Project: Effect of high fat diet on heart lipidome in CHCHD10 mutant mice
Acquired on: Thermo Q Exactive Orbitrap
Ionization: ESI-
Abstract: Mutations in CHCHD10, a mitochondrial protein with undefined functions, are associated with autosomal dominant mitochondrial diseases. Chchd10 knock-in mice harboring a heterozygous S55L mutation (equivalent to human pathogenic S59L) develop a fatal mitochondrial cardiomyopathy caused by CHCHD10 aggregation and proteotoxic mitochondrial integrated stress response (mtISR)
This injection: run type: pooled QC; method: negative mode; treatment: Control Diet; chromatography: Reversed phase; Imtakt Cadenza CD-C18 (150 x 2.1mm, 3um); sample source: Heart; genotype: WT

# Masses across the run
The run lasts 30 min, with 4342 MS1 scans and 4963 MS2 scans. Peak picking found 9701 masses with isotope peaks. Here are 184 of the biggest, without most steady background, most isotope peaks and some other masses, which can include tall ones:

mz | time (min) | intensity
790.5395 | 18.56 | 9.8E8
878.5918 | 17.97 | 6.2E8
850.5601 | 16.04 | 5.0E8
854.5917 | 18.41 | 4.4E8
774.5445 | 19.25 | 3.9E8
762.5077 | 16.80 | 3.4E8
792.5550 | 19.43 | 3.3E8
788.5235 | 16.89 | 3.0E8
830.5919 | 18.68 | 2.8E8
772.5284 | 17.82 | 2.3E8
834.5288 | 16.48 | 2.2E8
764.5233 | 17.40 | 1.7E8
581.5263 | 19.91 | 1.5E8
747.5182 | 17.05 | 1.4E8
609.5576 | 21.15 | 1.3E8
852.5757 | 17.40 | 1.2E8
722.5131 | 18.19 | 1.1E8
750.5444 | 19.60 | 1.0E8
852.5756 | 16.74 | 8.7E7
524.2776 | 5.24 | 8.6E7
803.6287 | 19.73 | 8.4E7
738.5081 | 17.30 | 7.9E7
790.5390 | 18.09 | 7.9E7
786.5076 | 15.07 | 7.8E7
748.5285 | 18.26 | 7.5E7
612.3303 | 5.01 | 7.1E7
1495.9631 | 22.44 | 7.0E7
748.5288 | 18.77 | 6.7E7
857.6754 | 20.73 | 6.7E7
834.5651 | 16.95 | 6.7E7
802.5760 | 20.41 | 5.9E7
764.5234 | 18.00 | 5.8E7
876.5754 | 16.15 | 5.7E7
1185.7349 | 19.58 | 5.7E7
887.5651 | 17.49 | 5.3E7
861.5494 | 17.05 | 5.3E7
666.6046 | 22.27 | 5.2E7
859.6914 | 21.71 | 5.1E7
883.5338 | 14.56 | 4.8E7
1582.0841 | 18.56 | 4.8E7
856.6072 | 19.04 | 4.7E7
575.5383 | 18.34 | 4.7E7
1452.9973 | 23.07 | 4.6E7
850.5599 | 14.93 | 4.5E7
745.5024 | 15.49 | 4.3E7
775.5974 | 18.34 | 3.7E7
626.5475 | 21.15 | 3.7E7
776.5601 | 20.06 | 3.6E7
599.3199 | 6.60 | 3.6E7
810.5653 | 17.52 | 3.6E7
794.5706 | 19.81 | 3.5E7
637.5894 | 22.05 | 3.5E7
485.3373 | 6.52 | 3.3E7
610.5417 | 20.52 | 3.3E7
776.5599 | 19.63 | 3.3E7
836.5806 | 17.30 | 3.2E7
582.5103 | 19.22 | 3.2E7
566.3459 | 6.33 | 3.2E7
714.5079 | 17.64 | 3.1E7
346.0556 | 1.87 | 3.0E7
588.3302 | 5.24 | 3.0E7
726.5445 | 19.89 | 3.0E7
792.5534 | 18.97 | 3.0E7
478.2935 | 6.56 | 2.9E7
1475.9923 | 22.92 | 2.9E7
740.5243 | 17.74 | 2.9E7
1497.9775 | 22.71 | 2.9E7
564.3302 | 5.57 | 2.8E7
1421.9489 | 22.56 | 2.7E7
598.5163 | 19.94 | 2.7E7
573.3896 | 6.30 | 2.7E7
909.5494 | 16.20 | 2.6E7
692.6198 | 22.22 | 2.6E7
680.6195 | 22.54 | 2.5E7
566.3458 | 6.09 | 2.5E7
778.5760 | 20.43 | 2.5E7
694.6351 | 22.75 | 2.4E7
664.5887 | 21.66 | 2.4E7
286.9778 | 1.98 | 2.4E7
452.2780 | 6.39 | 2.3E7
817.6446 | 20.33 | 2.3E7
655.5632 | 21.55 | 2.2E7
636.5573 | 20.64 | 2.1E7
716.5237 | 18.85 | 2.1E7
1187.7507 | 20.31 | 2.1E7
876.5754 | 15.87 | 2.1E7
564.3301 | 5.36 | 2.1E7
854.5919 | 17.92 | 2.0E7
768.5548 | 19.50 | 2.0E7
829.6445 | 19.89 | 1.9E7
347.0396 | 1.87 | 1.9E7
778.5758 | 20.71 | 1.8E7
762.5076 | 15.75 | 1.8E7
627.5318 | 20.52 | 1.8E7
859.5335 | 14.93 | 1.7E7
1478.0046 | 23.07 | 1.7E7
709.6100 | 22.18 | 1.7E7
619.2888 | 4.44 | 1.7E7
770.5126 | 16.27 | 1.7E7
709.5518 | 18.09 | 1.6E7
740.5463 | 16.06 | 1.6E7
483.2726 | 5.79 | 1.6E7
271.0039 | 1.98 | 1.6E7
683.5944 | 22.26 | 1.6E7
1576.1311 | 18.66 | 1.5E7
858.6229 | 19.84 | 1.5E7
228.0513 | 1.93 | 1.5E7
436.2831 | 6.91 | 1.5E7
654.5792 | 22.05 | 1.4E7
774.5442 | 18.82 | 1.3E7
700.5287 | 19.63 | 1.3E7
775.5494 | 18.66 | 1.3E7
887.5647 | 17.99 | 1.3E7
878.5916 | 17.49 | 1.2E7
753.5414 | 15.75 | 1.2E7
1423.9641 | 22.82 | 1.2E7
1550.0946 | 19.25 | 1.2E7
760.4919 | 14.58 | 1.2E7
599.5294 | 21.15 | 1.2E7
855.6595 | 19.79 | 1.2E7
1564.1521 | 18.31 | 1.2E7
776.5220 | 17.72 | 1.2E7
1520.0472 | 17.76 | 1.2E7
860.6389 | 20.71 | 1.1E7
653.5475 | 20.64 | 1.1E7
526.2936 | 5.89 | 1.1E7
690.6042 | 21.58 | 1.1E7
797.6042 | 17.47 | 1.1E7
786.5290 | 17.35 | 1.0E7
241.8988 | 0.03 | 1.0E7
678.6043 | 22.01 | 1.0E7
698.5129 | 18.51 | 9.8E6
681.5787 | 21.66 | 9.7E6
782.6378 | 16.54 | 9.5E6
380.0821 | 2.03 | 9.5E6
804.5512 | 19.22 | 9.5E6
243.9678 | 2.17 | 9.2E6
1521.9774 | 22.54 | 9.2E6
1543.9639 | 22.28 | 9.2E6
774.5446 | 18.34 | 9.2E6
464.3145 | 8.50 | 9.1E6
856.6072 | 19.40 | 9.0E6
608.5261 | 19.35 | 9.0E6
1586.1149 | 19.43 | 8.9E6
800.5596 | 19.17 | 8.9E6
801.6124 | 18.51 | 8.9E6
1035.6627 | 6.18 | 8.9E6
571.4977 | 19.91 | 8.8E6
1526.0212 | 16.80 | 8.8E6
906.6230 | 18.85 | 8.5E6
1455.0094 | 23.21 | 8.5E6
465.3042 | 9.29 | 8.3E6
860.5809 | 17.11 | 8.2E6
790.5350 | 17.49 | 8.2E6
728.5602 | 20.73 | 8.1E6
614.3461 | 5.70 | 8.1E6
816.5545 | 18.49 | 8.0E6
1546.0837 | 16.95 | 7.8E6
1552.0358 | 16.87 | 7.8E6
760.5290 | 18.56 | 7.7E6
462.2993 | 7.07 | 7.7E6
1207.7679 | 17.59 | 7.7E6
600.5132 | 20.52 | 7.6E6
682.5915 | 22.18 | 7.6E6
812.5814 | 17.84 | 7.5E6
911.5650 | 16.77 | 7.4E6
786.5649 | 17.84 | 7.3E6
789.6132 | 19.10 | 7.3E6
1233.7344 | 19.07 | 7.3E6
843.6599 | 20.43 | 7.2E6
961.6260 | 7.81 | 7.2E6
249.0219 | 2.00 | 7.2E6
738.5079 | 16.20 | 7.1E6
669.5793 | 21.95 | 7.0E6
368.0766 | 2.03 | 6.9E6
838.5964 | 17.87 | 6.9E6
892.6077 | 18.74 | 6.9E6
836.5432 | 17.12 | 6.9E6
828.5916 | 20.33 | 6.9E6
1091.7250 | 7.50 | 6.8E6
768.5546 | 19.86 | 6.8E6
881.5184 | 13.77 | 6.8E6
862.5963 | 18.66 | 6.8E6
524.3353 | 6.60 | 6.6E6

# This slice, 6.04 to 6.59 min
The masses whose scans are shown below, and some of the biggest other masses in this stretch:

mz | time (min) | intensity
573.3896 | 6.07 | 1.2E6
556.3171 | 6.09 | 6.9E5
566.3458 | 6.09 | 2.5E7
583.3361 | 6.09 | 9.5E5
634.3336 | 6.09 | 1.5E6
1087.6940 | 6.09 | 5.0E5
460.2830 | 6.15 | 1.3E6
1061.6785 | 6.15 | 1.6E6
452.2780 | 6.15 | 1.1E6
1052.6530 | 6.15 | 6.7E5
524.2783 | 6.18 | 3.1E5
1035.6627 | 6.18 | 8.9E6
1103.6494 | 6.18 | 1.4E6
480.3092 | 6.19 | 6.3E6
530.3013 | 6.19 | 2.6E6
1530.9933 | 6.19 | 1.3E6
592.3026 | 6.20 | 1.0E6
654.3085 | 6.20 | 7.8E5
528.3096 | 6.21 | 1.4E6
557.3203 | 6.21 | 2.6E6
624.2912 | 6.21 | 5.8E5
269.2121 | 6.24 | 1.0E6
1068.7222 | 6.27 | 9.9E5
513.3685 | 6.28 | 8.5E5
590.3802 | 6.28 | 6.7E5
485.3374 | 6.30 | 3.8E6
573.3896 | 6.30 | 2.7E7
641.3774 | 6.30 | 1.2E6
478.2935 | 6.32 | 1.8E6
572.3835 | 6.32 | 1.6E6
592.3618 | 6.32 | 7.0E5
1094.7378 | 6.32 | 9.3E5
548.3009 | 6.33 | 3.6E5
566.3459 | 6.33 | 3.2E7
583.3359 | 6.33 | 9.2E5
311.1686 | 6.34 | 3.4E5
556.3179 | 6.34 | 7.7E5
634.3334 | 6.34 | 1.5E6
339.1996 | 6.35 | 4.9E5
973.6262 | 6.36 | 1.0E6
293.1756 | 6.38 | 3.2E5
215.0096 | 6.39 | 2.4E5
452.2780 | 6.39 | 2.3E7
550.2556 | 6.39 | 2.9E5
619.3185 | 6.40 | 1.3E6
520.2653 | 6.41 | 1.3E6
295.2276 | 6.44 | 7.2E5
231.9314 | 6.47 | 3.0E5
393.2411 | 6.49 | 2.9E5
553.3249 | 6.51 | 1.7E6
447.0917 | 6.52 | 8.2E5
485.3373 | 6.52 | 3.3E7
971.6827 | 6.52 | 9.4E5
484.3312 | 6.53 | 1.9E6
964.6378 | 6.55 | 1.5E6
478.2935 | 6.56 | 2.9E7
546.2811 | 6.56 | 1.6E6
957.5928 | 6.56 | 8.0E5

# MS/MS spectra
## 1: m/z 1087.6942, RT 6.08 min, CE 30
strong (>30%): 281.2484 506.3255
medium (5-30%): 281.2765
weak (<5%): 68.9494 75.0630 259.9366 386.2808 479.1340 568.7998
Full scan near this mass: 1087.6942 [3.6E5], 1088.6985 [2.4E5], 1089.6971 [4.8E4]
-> Tentative composition C61H99O16-.
Peaks:
  281.2484 C18H33O2-
  479.1340 C26H23O9-
  506.3255 C29H46O7-•

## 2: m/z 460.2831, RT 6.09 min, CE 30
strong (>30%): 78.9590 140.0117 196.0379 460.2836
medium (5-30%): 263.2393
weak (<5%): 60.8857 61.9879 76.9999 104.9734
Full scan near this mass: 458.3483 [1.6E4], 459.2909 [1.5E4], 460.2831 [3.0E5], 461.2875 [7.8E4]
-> A weak lead: LPE O-18:3, C23H44NO6P, [M-H]-.
Peaks:
  78.9590 O3P-
  140.0117 C2H7NO4P-
  196.0379 C5H11NO5P-
  460.2836 C23H43NO6P- (precursor)

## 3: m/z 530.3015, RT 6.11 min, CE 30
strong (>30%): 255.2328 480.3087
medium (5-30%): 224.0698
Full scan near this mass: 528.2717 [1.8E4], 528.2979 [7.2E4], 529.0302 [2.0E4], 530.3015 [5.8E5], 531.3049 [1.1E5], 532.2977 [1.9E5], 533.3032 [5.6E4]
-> Likely the lipid LPC 16:0 (C24H50NO7P, [M+Cl]-).
Peaks:
  255.2328 C16H31O2-

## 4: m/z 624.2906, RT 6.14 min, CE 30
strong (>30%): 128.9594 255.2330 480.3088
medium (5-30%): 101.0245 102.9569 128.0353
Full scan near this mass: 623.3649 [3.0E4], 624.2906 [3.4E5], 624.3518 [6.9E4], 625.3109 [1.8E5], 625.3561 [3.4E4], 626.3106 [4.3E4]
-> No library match. No formula scored well.

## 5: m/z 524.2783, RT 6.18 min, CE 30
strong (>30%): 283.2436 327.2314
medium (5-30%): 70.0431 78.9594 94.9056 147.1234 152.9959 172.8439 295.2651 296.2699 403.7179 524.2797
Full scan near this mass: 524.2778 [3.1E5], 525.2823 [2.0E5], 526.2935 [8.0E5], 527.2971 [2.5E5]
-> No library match. No formula scored well.

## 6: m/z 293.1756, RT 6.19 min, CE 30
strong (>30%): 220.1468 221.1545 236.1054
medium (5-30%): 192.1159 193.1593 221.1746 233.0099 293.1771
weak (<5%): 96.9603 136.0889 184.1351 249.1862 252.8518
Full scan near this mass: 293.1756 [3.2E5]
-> Likely CC(C)(C)C1=CC(O)(CCC(=O)O)C=C(C(C)(C)C)C1=O or a close isomer (C17H26O4, [M-H]-). Likely class: Prenol lipids.
Peaks:
  192.1159 C12H16O2-•
  193.1593 C13H21O-
  220.1468 C14H20O2-•
  221.1545 C14H21O2-
  236.1054 C13H16O4-•
  249.1862 C16H25O2-
  293.1771 C17H25O4- (precursor)
Chance of each structure for C17H26O4 [M-H]-:
  CC(C)(C)C1=CC(O)(CCC(=O)O)C=C(C(C)(C)C)C1=O, p=0.44
  something else, p=0.56

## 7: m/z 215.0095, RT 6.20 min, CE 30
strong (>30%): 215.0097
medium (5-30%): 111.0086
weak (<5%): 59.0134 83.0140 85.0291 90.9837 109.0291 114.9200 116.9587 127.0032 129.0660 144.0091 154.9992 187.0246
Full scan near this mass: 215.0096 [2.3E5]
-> Tentative composition C10H3N2O4-.

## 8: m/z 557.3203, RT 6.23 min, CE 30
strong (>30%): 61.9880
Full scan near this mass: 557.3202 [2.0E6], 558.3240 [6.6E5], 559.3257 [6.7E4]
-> Comes out with scan 3, and together they fit one molecule, C24H50NO7P, as [M+Cl]- there and [M+NO3]- here. Going by this scan only: Tentative composition C26H52ClNO7P-. What was isolated is the M+1 isotope of that ion.

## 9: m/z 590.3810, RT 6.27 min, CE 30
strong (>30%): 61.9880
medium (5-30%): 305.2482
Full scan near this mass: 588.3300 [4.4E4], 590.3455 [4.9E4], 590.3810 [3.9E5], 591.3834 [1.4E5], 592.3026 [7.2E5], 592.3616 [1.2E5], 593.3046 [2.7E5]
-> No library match. Ranked ion formulas (unconfirmed): C32H52N3O7- 0.53.

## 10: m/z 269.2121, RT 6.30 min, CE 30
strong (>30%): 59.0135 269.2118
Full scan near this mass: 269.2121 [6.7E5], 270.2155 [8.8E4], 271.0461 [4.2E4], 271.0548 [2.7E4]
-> Likely formula C16H30O3 ([M-H]-, ion C16H29O3-).
Peaks:
  59.0135 C2H3O2-
  269.2118 C16H29O3- (precursor)

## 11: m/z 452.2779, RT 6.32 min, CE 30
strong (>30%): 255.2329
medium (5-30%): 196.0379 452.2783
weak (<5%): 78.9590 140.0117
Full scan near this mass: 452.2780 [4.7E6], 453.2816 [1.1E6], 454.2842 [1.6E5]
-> Level 3: LPE 16:0 | C21H44NO7P | [M-H]-.
Peaks:
  196.0379 C5H11NO5P-
  255.2329 C16H31O2-
  452.2783 C21H43NO7P- (precursor)

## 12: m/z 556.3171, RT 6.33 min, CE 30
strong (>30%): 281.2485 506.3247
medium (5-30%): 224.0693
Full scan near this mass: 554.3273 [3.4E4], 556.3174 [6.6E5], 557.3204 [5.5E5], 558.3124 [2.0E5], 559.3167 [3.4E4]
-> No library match. No formula scored well.

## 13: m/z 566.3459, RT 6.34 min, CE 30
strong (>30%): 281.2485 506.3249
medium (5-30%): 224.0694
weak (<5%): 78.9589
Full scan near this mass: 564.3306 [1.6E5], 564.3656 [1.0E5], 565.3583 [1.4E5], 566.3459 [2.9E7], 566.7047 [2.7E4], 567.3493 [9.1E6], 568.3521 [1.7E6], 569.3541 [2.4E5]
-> Level 3: LPC 18:1 | C26H52NO7P | [M+HCOO]-. Double-bond position and branching are not determined.
Peaks:
  224.0694 C7H15NO5P-
  281.2485 C18H33O2-
  506.3249 C25H49NO7P-

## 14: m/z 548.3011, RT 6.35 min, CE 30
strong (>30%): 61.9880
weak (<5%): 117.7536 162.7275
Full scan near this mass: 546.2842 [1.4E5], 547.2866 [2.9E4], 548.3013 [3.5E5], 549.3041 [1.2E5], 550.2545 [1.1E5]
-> Tentative composition C26H47NO9P-. Another ion of the same compound would help confirm this.

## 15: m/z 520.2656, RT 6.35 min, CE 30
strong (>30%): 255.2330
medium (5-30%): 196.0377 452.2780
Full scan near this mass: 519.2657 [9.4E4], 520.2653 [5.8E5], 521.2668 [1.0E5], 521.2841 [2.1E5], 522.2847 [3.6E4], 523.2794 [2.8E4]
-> Comes out with scan 11, and together they fit one molecule, C21H44NO7P, as [M-H]- there and [M-H+HCOONa]- here. Likely the lipid LPE 16:0 (C21H44NO7P, [M-H+HCOONa]-). Another ion of the same compound would help confirm this.
Peaks:
  255.2330 C16H31O2-
  452.2780 C21H43NO7P-

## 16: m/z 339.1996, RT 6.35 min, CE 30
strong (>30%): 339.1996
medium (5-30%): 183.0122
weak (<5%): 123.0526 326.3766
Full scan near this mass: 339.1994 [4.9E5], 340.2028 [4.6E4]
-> Tentative composition C19H31O3S-.
Peaks:
  183.0122 C8H7O3S-
  339.1996 C19H31O3S- (precursor)

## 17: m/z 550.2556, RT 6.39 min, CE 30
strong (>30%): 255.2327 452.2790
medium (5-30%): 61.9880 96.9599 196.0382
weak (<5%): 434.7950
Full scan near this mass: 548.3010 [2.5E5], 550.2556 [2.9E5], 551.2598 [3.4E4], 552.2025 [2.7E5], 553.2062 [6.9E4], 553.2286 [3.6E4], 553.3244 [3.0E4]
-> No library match. Ranked ion formulas (unconfirmed): C20H45N3O10PS- 0.23. Precursor loses H3PO4 to 452.2790.

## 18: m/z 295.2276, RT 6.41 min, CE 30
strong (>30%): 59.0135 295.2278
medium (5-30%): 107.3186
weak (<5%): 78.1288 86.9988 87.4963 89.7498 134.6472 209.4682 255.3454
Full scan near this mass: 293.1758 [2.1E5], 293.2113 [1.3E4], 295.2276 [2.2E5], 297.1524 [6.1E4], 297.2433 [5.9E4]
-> Composition C18H31O3-; not identified further. A better scan would help confirm this.
Peaks:
  59.0135 C2H3O2-
  295.2278 C18H31O3- (precursor)

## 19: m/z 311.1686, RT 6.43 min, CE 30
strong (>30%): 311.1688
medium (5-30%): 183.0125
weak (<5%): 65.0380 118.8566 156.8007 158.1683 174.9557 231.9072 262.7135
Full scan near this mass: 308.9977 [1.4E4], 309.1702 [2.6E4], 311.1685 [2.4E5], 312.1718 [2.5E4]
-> Tentative composition C17H27O3S-.
Peaks:
  183.0125 C8H7O3S-
  311.1688 C17H27O3S- (precursor)
Chance of each structure for C17H28O3S [M-H]-:
  C11-LAS, CCCCCCC(CCCC)c1ccc(S(=O)(=O)O)cc1, p=0.23
  4-undecan-3-ylbenzenesulfonic acid, CCCCCCCCC(CC)c1ccc(S(=O)(=O)O)cc1, p=0.07
  4-undecylbenzenesulfonic acid, CCCCCCCCCCCc1ccc(S(=O)(=O)O)cc1, p=0.03
  something else, p=0.67

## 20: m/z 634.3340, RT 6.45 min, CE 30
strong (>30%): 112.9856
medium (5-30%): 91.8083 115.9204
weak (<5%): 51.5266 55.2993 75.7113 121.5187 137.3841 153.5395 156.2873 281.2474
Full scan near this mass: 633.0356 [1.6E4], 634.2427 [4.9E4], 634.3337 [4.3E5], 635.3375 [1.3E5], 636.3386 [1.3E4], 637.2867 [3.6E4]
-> Appears at about the same time as scan 13, and the two masses fit one molecule, C26H52NO7P, as [M+HCOO]- there and [M+HCOO+HCOONa]- here. That would make the ion C28H54NNaO11P-.
Peaks:
  112.9856 C2H2NaO4-

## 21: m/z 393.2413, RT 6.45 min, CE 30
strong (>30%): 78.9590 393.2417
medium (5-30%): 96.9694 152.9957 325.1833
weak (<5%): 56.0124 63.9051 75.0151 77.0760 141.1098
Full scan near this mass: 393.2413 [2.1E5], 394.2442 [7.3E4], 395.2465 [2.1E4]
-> Tentative composition C19H38O6P-.
Peaks:
  78.9590 O3P-
  96.9694 H2O4P-
  152.9957 C3H6O5P-
  393.2417 C19H38O6P- (precursor)
Chance of each structure:
  1-hexadecylglycerone 3-phosphate, CCCCCCCCCCCCCCCCOCC(=O)COP(=O)(O)O as [M-H]-, p=0.27
  [(Z)-octadec-9-enyl] dihydrogen phosphate, CCCCCCCCC=CCCCCCCCCOP(=O)(O)O as [M+HCOO]-, p=0.07
  something else, p=0.66

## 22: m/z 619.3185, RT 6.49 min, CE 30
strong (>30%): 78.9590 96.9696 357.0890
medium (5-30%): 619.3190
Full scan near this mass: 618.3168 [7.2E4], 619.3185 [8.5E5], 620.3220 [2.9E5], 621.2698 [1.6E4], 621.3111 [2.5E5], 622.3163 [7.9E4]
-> Likely CCCCCC=CCC=CCCCCCCCC(=O)SCCNC(=O)CCNC(=O)C(O)C(C)(C)COP(=O)(O)O or a close isomer (C29H53N2O8PS, [M-H]-).
Peaks:
  78.9590 O3P-
  96.9696 H2O4P-
  357.0890 C11H22N2O7PS-
  619.3190 C29H52N2O8PS- (precursor)

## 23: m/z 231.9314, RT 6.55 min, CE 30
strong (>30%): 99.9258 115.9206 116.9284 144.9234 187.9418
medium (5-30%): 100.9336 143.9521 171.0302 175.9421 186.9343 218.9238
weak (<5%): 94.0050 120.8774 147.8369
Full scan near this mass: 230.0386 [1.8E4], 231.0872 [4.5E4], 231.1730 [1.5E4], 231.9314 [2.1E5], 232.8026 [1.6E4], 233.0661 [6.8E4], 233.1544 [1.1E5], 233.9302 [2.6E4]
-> Reads as inorganic or metal-containing ion.

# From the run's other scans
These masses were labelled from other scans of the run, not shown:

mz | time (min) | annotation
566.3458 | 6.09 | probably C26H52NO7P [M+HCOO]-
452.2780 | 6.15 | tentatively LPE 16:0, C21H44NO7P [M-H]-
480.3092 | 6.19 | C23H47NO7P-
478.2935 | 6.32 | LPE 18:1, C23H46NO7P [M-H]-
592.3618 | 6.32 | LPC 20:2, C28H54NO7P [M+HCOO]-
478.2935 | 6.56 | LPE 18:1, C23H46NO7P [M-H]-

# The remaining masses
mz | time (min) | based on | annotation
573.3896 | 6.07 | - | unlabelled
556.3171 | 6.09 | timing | probably [M+Cl]- of the molecule that gives 566.3458 (C26H52NO7P)
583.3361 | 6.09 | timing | probably [M+NO3]- of the molecule that gives 566.3458 (C26H52NO7P)
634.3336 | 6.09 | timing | probably [M+HCOO+HCOONa]- of the molecule that gives 566.3458 (C26H52NO7P)
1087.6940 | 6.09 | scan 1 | tentatively C61H99O16-
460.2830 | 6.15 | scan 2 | tentatively LPE O-18:3, C23H44NO6P [M-H]-
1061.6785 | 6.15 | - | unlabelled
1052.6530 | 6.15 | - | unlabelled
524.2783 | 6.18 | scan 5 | unlabelled
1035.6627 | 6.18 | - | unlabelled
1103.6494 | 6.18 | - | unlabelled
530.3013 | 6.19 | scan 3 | likely LPC 16:0, C24H50NO7P [M+Cl]-
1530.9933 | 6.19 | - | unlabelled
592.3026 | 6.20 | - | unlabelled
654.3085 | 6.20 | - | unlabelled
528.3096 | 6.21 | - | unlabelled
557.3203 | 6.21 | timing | probably [M+NO3]- of the molecule that gives 530.3013 (likely LPC 16:0)
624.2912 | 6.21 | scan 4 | unlabelled
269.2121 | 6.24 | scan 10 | probably C16H30O3 [M-H]-
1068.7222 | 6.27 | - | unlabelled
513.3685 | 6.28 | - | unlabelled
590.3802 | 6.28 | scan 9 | unlabelled
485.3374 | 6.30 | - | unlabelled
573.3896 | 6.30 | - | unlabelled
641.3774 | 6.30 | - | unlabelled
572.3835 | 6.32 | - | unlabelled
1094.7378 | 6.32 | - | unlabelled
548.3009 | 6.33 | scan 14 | tentatively C26H47NO9P-
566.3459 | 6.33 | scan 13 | LPC 18:1, C26H52NO7P [M+HCOO]-
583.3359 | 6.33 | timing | probably [M+NO3]- of the molecule that gives 566.3459 (LPC 18:1)
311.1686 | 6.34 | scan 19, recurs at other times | tentatively C17H27O3S- (perhaps background, or a peak's tail)
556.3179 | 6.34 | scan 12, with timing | probably [M+Cl]- of the molecule that gives 566.3459 (LPC 18:1)
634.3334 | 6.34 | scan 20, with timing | probably [M+HCOO+HCOONa]- of the molecule that gives 566.3459 (LPC 18:1)
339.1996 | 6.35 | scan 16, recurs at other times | tentatively C19H31O3S- (perhaps background, or a peak's tail)
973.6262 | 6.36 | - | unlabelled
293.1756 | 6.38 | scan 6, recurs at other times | likely CC(C)(C)C1=CC(O)(CCC(=O)O)C=C(C(C)(C)C)C1=O or an isomer, C17H26O4 [M-H]-, usually a lab contaminant (perhaps background, or a peak's tail)
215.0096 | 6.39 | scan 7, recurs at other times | tentatively C10H3N2O4- (perhaps background, or a peak's tail)
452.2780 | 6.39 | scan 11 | LPE 16:0, C21H44NO7P [M-H]-
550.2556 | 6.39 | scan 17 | unlabelled
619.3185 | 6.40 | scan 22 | likely CCCCCC=CCC=CCCCCCCCC(=O)SCCNC(=O)CCNC(=O)C(O)C(C)(C)COP(=O)(O)O or an isomer, C29H53N2O8PS [M-H]-
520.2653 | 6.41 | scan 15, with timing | probably [M-H+HCOONa]- of the molecule that gives 452.2780 (LPE 16:0)
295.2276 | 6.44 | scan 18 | probably C18H31O3-
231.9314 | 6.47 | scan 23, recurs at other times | probably an inorganic or metal-containing ion (perhaps background, or a peak's tail)
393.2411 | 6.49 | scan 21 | tentatively C19H38O6P-
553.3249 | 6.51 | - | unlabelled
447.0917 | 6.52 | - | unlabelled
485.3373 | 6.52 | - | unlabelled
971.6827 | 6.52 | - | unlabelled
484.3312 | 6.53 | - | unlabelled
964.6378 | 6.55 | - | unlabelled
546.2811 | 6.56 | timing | probably [M-H+HCOONa]- of the molecule that gives 478.2935 (LPE 18:1)
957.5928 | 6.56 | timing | probably [2M-H]- of the molecule that gives 478.2935 (LPE 18:1)

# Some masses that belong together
- At 6.09 min, 4 masses probably come from one molecule, C26H52NO7P: 566.3458 [M+HCOO]-, 556.3171 [M+Cl]-, 583.3361 [M+NO3]- and 634.3336 [M+HCOO+HCOONa]-.
- At 6.19 min, 2 masses probably come from one molecule, likely LPC 16:0 (C24H50NO7P): 530.3013 [M+Cl]- and 557.3203 [M+NO3]-.
- At 6.33 min, 4 masses probably come from one molecule, LPC 18:1 (C26H52NO7P): 566.3459 [M+HCOO]-, 556.3179 [M+Cl]-, 583.3359 [M+NO3]- and 634.3334 [M+HCOO+HCOONa]-.
- At 6.39 min, 2 masses probably come from one molecule, LPE 16:0 (C21H44NO7P): 452.2780 [M-H]- and 520.2653 [M-H+HCOONa]-.
- At 6.56 min, 3 masses probably come from one molecule, LPE 18:1 (C23H46NO7P): 478.2935 [M-H]-, 546.2811 [M-H+HCOONa]- and 957.5928 [2M-H]-.